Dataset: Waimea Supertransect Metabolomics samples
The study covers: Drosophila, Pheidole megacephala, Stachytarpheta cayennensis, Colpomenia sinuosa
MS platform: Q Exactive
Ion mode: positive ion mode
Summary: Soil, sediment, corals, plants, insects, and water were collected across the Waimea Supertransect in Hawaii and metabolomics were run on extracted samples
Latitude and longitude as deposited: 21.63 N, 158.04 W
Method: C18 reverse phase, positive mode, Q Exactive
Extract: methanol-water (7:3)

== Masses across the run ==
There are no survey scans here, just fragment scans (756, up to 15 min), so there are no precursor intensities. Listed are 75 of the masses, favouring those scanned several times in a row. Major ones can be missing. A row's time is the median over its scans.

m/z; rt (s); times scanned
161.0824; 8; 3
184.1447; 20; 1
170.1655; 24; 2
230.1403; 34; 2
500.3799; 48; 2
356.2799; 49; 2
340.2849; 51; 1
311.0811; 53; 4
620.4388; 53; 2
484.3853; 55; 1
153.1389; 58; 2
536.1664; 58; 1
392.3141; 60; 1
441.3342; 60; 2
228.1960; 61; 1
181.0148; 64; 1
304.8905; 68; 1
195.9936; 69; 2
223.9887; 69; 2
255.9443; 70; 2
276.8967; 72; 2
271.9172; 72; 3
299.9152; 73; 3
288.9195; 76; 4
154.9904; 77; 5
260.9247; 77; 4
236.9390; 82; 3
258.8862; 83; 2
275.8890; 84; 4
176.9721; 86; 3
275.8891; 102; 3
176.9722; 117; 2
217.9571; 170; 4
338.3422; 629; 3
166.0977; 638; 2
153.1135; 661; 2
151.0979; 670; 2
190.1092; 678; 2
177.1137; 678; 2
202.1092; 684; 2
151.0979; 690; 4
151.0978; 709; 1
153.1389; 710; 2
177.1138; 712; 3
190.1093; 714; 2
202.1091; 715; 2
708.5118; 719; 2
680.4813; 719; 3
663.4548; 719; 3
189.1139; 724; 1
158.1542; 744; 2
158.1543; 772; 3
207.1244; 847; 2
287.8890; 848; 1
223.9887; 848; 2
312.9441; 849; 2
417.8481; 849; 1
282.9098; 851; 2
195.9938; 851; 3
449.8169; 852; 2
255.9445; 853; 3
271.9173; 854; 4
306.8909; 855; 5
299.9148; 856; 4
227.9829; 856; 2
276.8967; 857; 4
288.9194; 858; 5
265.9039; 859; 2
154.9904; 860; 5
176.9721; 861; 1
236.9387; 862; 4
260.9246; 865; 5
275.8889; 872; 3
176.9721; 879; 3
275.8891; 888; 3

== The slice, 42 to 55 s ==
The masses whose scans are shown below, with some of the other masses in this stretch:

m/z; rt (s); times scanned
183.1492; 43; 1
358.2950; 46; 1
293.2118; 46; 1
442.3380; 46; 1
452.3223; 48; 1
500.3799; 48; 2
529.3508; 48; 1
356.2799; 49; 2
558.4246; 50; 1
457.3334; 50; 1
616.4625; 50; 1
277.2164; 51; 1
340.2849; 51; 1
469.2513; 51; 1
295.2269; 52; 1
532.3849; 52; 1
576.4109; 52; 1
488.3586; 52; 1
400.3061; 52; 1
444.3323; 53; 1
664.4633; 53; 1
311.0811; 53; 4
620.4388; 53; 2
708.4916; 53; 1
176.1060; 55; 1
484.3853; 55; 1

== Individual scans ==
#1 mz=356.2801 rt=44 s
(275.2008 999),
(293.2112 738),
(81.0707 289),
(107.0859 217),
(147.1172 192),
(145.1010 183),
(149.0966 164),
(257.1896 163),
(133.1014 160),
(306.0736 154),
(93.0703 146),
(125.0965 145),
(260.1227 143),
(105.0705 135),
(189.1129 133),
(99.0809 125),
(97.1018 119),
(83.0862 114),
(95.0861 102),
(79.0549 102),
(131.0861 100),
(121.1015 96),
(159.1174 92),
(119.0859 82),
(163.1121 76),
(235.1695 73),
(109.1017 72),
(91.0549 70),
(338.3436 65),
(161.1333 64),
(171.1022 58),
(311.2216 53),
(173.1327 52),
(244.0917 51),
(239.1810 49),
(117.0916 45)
Likely formula C20H34O4 ([M+NH4]+, ion C20H38NO4+).
Peaks:
  m/z 79.0549 C6H7+
  m/z 81.0707 C6H9+
  m/z 83.0862 C6H11+
  m/z 91.0549 C7H7+
  m/z 93.0703 C7H9+
  m/z 95.0861 C7H11+
  m/z 97.1018 C7H13+
  m/z 99.0809 C6H11O+
  m/z 105.0705 C8H9+
  m/z 107.0859 C8H11+
  m/z 109.1017 C8H13+
  m/z 117.0916 C6H13O2+
  m/z 119.0859 C9H11+
  m/z 121.1015 C9H13+
  m/z 125.0965 C8H13O+
  m/z 131.0861 C10H11+
  m/z 133.1014 C10H13+
  m/z 145.1010 C11H13+
  m/z 147.1172 C11H15+
  m/z 149.0966 C10H13O+
  m/z 159.1174 C12H15+
  m/z 161.1333 C12H17+
  m/z 163.1121 C11H15O+
  m/z 171.1022 C9H15O3+ loss of C11H23NO
  m/z 173.1327 C13H17+
  m/z 189.1129 C9H17O4+ loss of C11H21N
  m/z 239.1810 C18H23+
  m/z 275.2008 C18H27O2+

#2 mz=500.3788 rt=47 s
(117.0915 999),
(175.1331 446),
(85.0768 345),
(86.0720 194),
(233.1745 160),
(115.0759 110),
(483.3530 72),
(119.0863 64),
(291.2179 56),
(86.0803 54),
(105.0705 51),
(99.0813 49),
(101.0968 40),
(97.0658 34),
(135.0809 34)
PPG (8), CC(O)COC(C)COC(C)COC(C)COC(C)COC(C)COC(C)COC(C)CO or a close isomer (C24H50O9, [M+NH4]+). Likely class: Organooxygen compounds.
Candidates for C24H50O9 [M+NH4]+, with the chance of each:
  PPG (8), CC(O)COC(C)COC(C)COC(C)COC(C)COC(C)COC(C)COC(C)CO (37%)
  OCCCOCCCOCCCOCCCOCCCOCCCOCCCOCCCO (5%)
  CC(O)COC(C)COC(C)COC(C)COCC(C)OCC(C)OCC(C)OCC(C)O (4%)
  not listed (54%)
Peaks:
  m/z 99.0813 C6H11O+
  m/z 105.0705 C8H9+
  m/z 115.0759 C6H11O2+
  m/z 117.0915 C6H13O2+
  m/z 119.0863 C9H11+
  m/z 175.1331 C9H19O3+

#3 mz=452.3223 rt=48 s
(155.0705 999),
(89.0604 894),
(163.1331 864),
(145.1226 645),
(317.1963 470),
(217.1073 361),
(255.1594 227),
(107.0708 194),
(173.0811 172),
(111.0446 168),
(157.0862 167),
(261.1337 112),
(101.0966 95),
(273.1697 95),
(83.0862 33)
[M+NH4]+ of C22H42O8, probably Bis[2-(2-butoxyethoxy)ethyl] hexandioate, CCCCOCCOCCOC(=O)CCCCC(=O)OCCOCCOCCCC.
Candidates for C22H42O8 [M+NH4]+, with the chance of each:
  Bis[2-(2-butoxyethoxy)ethyl] hexandioate, CCCCOCCOCCOC(=O)CCCCC(=O)OCCOCCOCCCC (71%)
  bis[2-(2-butoxyethoxy)ethyl] 2-propylpropanedioate, CCCCOCCOCCOC(=O)C(CCC)C(=O)OCCOCCOCCCC (3%)
  not listed (26%)
Peaks:
  m/z 89.0604 C4H9O2+
  m/z 101.0966 C6H13O+
  m/z 107.0708 C4H11O3+
  m/z 111.0446 C6H7O2+
  m/z 145.1226 C8H17O2+
  m/z 155.0705 C8H11O3+
  m/z 157.0862 C8H13O3+
  m/z 163.1331 C8H19O3+
  m/z 173.0811 C8H13O4+
  m/z 217.1073 C10H17O5+

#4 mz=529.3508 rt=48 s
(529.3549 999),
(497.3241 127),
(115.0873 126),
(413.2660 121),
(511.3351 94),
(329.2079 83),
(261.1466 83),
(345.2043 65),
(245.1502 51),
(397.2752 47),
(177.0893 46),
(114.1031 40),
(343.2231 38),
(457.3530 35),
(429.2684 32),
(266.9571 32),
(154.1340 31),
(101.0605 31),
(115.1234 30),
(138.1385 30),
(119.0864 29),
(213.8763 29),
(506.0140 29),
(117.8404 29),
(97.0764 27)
Best ion formula, uncertain: C30H50NaO6+.

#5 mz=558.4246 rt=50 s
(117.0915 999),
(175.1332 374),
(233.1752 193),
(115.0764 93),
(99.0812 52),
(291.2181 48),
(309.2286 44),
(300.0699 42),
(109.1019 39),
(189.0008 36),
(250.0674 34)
Unassigned.

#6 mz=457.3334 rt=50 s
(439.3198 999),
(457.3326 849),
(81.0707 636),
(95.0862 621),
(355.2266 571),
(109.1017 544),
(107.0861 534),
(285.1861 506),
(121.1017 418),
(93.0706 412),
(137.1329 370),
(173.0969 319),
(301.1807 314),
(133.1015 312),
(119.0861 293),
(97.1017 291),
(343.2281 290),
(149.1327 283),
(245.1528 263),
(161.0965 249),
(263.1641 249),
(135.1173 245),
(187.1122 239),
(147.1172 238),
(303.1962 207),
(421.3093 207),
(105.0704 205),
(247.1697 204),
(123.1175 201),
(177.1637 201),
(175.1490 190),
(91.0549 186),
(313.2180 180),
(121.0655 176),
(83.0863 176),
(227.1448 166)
Ion formula C29H45O4+; adduct and structure open.
Peaks:
  m/z 81.0707 C6H9+
  m/z 83.0863 C6H11+
  m/z 91.0549 C7H7+
  m/z 93.0706 C7H9+
  m/z 95.0862 C7H11+
  m/z 97.1017 C7H13+
  m/z 105.0704 C8H9+
  m/z 107.0861 C8H11+
  m/z 109.1017 C8H13+
  m/z 119.0861 C9H11+
  m/z 121.0655 C8H9O+
  m/z 121.1017 C9H13+
  m/z 123.1175 C9H15+
  m/z 133.1015 C10H13+
  m/z 135.1173 C10H15+
  m/z 137.1329 C10H17+
  m/z 147.1172 C11H15+
  m/z 149.1327 C11H17+
  m/z 161.0965 C11H13O+
  m/z 173.0969 C12H13O+
  m/z 175.1490 C13H19+
  m/z 177.1637 C13H21+
  m/z 187.1122 C13H15O+
  m/z 227.1448 C16H19O+
  m/z 247.1697 C16H23O2+
  m/z 285.1861 C19H25O2+ loss of C10H20O2
  m/z 301.1807 C19H25O3+ loss of C10H20O
  m/z 303.1962 C19H27O3+ loss of C10H18O
  m/z 313.2180 C21H29O2+ loss of C8H16O2
  m/z 343.2281 C22H31O3+ loss of C7H14O
  m/z 457.3326 C29H45O4+ precursor

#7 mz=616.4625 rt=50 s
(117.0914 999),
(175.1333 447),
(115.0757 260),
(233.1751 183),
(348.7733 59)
PPG (10), CC(O)COC(C)COC(C)COC(C)COC(C)COC(C)COC(C)COC(C)COC(C)COC(C)CO or a close isomer (C30H62O11, [M+NH4]+). Likely class: Organooxygen compounds.
Candidates for C30H62O11 [M+NH4]+, with the chance of each:
  PPG (10), CC(O)COC(C)COC(C)COC(C)COC(C)COC(C)COC(C)COC(C)COC(C)COC(C)CO (24%)
  CC(O)COC(C)COC(C)COC(C)COC(C)COCC(C)OCC(C)OCC(C)OCC(C)OCC(C)O (10%)
  not listed (66%)
Peaks:
  m/z 115.0757 C6H11O2+
  m/z 117.0914 C6H13O2+
  m/z 175.1333 C9H19O3+
  m/z 233.1751 C12H25O4+

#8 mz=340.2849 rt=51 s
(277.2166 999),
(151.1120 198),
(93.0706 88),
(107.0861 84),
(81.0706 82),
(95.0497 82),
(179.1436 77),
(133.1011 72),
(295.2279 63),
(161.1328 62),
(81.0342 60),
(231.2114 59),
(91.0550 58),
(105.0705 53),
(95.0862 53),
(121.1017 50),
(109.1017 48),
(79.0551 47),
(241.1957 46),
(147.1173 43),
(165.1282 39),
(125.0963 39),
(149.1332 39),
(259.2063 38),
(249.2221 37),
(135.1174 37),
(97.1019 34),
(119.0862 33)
Likely formula C20H34O3 ([M+NH4]+, ion C20H38NO3+).
Peaks:
  m/z 79.0551 C6H7+
  m/z 81.0342 C5H5O+
  m/z 81.0706 C6H9+
  m/z 91.0550 C7H7+
  m/z 93.0706 C7H9+
  m/z 95.0497 C6H7O+
  m/z 95.0862 C7H11+
  m/z 105.0705 C8H9+
  m/z 107.0861 C8H11+
  m/z 109.1017 C8H13+
  m/z 121.1017 C9H13+
  m/z 133.1011 C10H13+
  m/z 147.1173 C11H15+
  m/z 151.1120 C10H15O+ loss of C10H23NO2
  m/z 161.1328 C12H17+
  m/z 179.1436 C12H19O+ loss of C8H19NO2
  m/z 231.2114 C17H27+
  m/z 241.1957 C18H25+
  m/z 277.2166 C18H29O2+
  m/z 295.2279 C18H31O3+ loss of C2H7N

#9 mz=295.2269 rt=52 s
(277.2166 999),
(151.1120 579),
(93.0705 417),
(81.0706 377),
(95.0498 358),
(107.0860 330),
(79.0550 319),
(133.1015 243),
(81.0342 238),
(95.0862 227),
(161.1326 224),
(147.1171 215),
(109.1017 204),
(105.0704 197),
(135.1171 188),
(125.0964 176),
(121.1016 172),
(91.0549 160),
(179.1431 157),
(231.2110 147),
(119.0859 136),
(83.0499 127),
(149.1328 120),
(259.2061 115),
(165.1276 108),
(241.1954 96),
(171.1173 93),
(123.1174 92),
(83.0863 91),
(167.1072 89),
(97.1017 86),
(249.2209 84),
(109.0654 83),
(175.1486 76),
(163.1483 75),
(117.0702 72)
A weak lead: FA 18:3;O, C18H30O3, [M+H]+.
Peaks:
  m/z 79.0550 C6H7+
  m/z 81.0342 C5H5O+
  m/z 81.0706 C6H9+
  m/z 83.0499 C5H7O+
  m/z 83.0863 C6H11+
  m/z 91.0549 C7H7+
  m/z 93.0705 C7H9+
  m/z 95.0498 C6H7O+
  m/z 95.0862 C7H11+
  m/z 97.1017 C7H13+ loss of C11H18O3
  m/z 105.0704 C8H9+ loss of C10H22O3
  m/z 107.0860 C8H11+ loss of C10H20O3
  m/z 109.0654 C7H9O+ loss of C11H22O2
  m/z 109.1017 C8H13+ loss of C10H18O3
  m/z 117.0702 C9H9+
  m/z 119.0859 C9H11+ loss of C9H20O3
  m/z 121.1016 C9H13+ loss of C9H18O3
  m/z 123.1174 C9H15+ loss of C9H16O3
  m/z 125.0964 C8H13O+ loss of C10H18O2
  m/z 133.1015 C10H13+ loss of C8H18O3
  m/z 135.1171 C10H15+ loss of C8H16O3
  m/z 147.1171 C11H15+ loss of C7H16O3
  m/z 149.1328 C11H17+ loss of C7H14O3
  m/z 151.1120 C10H15O+ loss of C8H16O2
  m/z 161.1326 C12H17+ loss of C6H14O3
  m/z 163.1483 C12H19+ loss of C6H12O3
  m/z 165.1276 C11H17O+ loss of C7H14O2
  m/z 167.1072 C10H15O2+ loss of C8H16O
  m/z 175.1486 C13H19+ loss of C5H12O3
  m/z 179.1431 C12H19O+ loss of C6H12O2
  m/z 231.2110 C17H27+ loss of CH2O2 + H2O
  m/z 241.1954 C18H25+ loss of 3 H2O
  m/z 259.2061 C18H27O+ loss of 2 H2O
  m/z 277.2166 C18H29O2+ loss of H2O

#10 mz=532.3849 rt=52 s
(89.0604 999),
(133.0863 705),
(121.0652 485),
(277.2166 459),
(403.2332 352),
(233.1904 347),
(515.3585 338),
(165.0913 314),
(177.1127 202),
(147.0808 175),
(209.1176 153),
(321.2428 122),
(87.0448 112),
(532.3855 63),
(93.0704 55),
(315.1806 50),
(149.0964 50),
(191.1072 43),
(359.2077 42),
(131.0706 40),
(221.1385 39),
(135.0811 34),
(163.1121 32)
[M+NH4]+ of C28H50O8, probably CC(C)(C)CC(C)(C)c1ccc(OCCOCCOCCOCCOCCOCCOCCO)cc1. Likely class: Benzene and substituted derivatives.
Candidates for C28H50O8 [M+NH4]+, with the chance of each:
  CC(C)(C)CC(C)(C)c1ccc(OCCOCCOCCOCCOCCOCCOCCO)cc1 (74%)
  not listed (26%)
Peaks:
  m/z 87.0448 C4H7O2+
  m/z 93.0704 C7H9+
  m/z 121.0652 C8H9O+
  m/z 147.0808 C10H11O+
  m/z 149.0964 C10H13O+
  m/z 165.0913 C10H13O2+
  m/z 191.1072 C12H15O2+
  m/z 209.1176 C12H17O3+
  m/z 233.1904 C16H25O+
  m/z 277.2166 C18H29O2+
  m/z 315.1806 C16H27O6+
  m/z 359.2077 C18H31O7+ loss of C10H23NO
  m/z 403.2332 C20H35O8+ loss of C8H19N
  m/z 515.3585 C28H51O8+ loss of NH3
  m/z 532.3855 C28H54NO8+ precursor

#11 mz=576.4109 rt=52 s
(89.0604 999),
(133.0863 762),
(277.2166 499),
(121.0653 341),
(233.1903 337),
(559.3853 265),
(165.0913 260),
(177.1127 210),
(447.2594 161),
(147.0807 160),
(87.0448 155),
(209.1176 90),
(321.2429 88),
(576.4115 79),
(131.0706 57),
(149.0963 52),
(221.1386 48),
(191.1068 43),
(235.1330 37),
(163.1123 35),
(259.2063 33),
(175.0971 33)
[M+NH4]+ of C30H54O9; best candidate, uncertain: Anapoe-X-114, CC(C)(C)CC(C)(C)c1ccc(OCCOCCOCCOCCOCCOCCOCCOCCO)cc1.
Candidates for C30H54O9 [M+NH4]+, with the chance of each:
  Anapoe-X-114, CC(C)(C)CC(C)(C)c1ccc(OCCOCCOCCOCCOCCOCCOCCOCCO)cc1 (53%)
  CCCCCCCCc1ccc(OCCOCCOCCOCCOCCOCCOCCOCCO)cc1 (11%)
  not listed (36%)
Peaks:
  m/z 87.0448 C4H7O2+
  m/z 89.0604 C4H9O2+
  m/z 121.0653 C8H9O+
  m/z 131.0706 C6H11O3+
  m/z 133.0863 C6H13O3+
  m/z 147.0807 C10H11O+
  m/z 149.0963 C10H13O+
  m/z 165.0913 C10H13O2+
  m/z 177.1127 C8H17O4+
  m/z 191.1068 C12H15O2+
  m/z 209.1176 C12H17O3+
  m/z 221.1386 C10H21O5+
  m/z 233.1903 C16H25O+
  m/z 277.2166 C18H29O2+
  m/z 447.2594 C22H39O9+ loss of C8H19N
  m/z 559.3853 C30H55O9+ loss of NH3
  m/z 576.4115 C30H58NO9+ precursor

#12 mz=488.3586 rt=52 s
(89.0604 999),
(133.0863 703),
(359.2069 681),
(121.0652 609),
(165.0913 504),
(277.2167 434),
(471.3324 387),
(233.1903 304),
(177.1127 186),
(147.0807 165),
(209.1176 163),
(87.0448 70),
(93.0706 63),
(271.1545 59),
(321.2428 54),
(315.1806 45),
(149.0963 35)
[M+NH4]+ of C26H46O7, probably CC(C)(C)CC(C)(C)c1ccc(OCCOCCOCCOCCOCCOCCO)cc1.
Candidates for C26H46O7 [M+NH4]+, with the chance of each:
  CC(C)(C)CC(C)(C)c1ccc(OCCOCCOCCOCCOCCOCCO)cc1 (78%)
  not listed (22%)
Peaks:
  m/z 87.0448 C4H7O2+
  m/z 93.0706 C7H9+
  m/z 121.0652 C8H9O+
  m/z 147.0807 C10H11O+
  m/z 165.0913 C10H13O2+
  m/z 209.1176 C12H17O3+
  m/z 233.1903 C16H25O+
  m/z 271.1545 C14H23O5+
  m/z 315.1806 C16H27O6+ loss of C10H23NO
  m/z 359.2069 C18H31O7+ loss of C8H19N
  m/z 471.3324 C26H47O7+ loss of NH3

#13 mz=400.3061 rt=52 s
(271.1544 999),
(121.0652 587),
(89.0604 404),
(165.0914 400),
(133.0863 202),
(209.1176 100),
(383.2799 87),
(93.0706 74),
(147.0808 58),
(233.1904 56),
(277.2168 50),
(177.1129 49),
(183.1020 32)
[M+NH4]+ of C22H38O5, probably Triton X-45(n=4), CC(C)(C)CC(C)(C)c1ccc(OCCOCCOCCOCCO)cc1. Likely class: Benzene and substituted derivatives.
Candidates for C22H38O5 [M+NH4]+, with the chance of each:
  Triton X-45(n=4), CC(C)(C)CC(C)(C)c1ccc(OCCOCCOCCOCCO)cc1 (79%)
  not listed (21%)
Peaks:
  m/z 93.0706 C7H9+
  m/z 121.0652 C8H9O+
  m/z 147.0808 C10H11O+
  m/z 165.0914 C10H13O2+
  m/z 209.1176 C12H17O3+
  m/z 271.1544 C14H23O5+ loss of C8H19N
  m/z 383.2799 C22H39O5+ loss of NH3

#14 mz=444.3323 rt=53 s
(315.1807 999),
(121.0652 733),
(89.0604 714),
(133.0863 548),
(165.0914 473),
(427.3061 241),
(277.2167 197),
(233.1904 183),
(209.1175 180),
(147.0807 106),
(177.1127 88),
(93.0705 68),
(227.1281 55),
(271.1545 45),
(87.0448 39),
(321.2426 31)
[M+NH4]+ of C24H42O6, probably CC(C)(C)CC(C)(C)c1ccc(OCCOCCOCCOCCOCCO)cc1. Likely class: Benzene and substituted derivatives.
Candidates for C24H42O6 [M+NH4]+, with the chance of each:
  CC(C)(C)CC(C)(C)c1ccc(OCCOCCOCCOCCOCCO)cc1 (77%)
  not listed (23%)
Peaks:
  m/z 93.0705 C7H9+
  m/z 121.0652 C8H9O+
  m/z 147.0807 C10H11O+
  m/z 165.0914 C10H13O2+
  m/z 209.1175 C12H17O3+
  m/z 227.1281 C12H19O4+
  m/z 233.1904 C16H25O+
  m/z 271.1545 C14H23O5+ loss of C10H23NO
  m/z 315.1807 C16H27O6+ loss of C8H19N
  m/z 427.3061 C24H43O6+ loss of NH3

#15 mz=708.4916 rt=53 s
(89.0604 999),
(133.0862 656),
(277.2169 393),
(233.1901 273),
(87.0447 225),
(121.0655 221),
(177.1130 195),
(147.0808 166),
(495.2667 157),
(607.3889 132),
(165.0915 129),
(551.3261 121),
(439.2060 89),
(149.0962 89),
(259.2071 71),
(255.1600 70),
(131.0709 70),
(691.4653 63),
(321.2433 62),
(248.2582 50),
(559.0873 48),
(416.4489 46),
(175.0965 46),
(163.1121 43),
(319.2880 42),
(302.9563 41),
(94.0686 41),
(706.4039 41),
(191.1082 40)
[M+NH4]+ of C36H66O12; best candidate, uncertain: Octoxynol-11, CC(C)(C)CC(C)(C)c1ccc(OCCOCCOCCOCCOCCOCCOCCOCCOCCOCCOCCO)cc1.
Candidates for C36H66O12 [M+NH4]+, with the chance of each:
  Octoxynol-11, CC(C)(C)CC(C)(C)c1ccc(OCCOCCOCCOCCOCCOCCOCCOCCOCCOCCOCCO)cc1 (56%)
  CCCCCCCCc1ccc(OCCOCCOCCOCCOCCOCCOCCOCCOCCOCCOCCO)cc1 (8%)
  not listed (36%)
Peaks:
  m/z 87.0447 C4H7O2+
  m/z 89.0604 C4H9O2+
  m/z 121.0655 C8H9O+
  m/z 131.0709 C6H11O3+
  m/z 133.0862 C6H13O3+
  m/z 147.0808 C10H11O+
  m/z 149.0962 C10H13O+
  m/z 163.1121 C11H15O+
  m/z 165.0915 C10H13O2+
  m/z 175.0965 C8H15O4+
  m/z 177.1130 C8H17O4+
  m/z 191.1082 C12H15O2+
  m/z 233.1901 C16H25O+
  m/z 255.1600 C14H23O4+
  m/z 259.2071 C18H27O+
  m/z 277.2169 C18H29O2+
  m/z 321.2433 C20H33O3+
  m/z 691.4653 C36H67O12+ loss of NH3

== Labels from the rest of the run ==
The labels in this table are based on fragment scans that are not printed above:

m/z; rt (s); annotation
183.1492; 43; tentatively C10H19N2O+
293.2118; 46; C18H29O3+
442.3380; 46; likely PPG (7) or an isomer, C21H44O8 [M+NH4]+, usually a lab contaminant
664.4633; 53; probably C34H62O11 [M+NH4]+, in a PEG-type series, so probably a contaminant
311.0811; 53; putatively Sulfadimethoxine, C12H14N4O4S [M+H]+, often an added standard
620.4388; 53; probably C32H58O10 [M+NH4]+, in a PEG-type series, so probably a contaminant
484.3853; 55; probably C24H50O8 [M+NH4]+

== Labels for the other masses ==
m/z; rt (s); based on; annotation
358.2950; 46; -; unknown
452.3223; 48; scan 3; likely Bis[2-(2-butoxyethoxy)ethyl] hexandioate, C22H42O8 [M+NH4]+, usually a lab contaminant
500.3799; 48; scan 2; PPG (8) or an isomer, C24H50O9 [M+NH4]+, usually a lab contaminant
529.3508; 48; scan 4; tentatively C30H50NaO6+
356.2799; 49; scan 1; probably C20H34O4 [M+NH4]+, in a PEG-type series, so probably a contaminant
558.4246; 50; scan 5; unknown
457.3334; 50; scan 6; C29H45O4+
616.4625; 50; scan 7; PPG (10) or an isomer, C30H62O11 [M+NH4]+, usually a lab contaminant
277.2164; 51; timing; probably [M+H-H2O]+ of the molecule that gives 295.2269 (tentatively FA 18:3;O)
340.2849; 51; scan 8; probably C20H34O3 [M+NH4]+
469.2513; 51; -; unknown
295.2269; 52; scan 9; tentatively FA 18:3;O, C18H30O3 [M+H]+
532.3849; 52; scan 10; likely CC(C)(C)CC(C)(C)c1ccc(OCCOCCOCCOCCOCCOCCOCCO)cc1, C28H50O8 [M+NH4]+, usually a lab contaminant
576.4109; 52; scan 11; tentatively Anapoe-X-114, C30H54O9 [M+NH4]+, usually a lab contaminant
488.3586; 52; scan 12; likely CC(C)(C)CC(C)(C)c1ccc(OCCOCCOCCOCCOCCOCCO)cc1, C26H46O7 [M+NH4]+, usually a lab contaminant
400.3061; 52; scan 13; likely Triton X-45(n=4), C22H38O5 [M+NH4]+, usually a lab contaminant
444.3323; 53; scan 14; likely CC(C)(C)CC(C)(C)c1ccc(OCCOCCOCCOCCOCCO)cc1, C24H42O6 [M+NH4]+, usually a lab contaminant
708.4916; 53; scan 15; tentatively Octoxynol-11, C36H66O12 [M+NH4]+, usually a lab contaminant
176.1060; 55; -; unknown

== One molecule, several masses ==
- At 52 s, 2 masses probably come from one molecule, tentatively FA 18:3;O (C18H30O3): 295.2269 [M+H]+ and 277.2164 [M+H-H2O]+.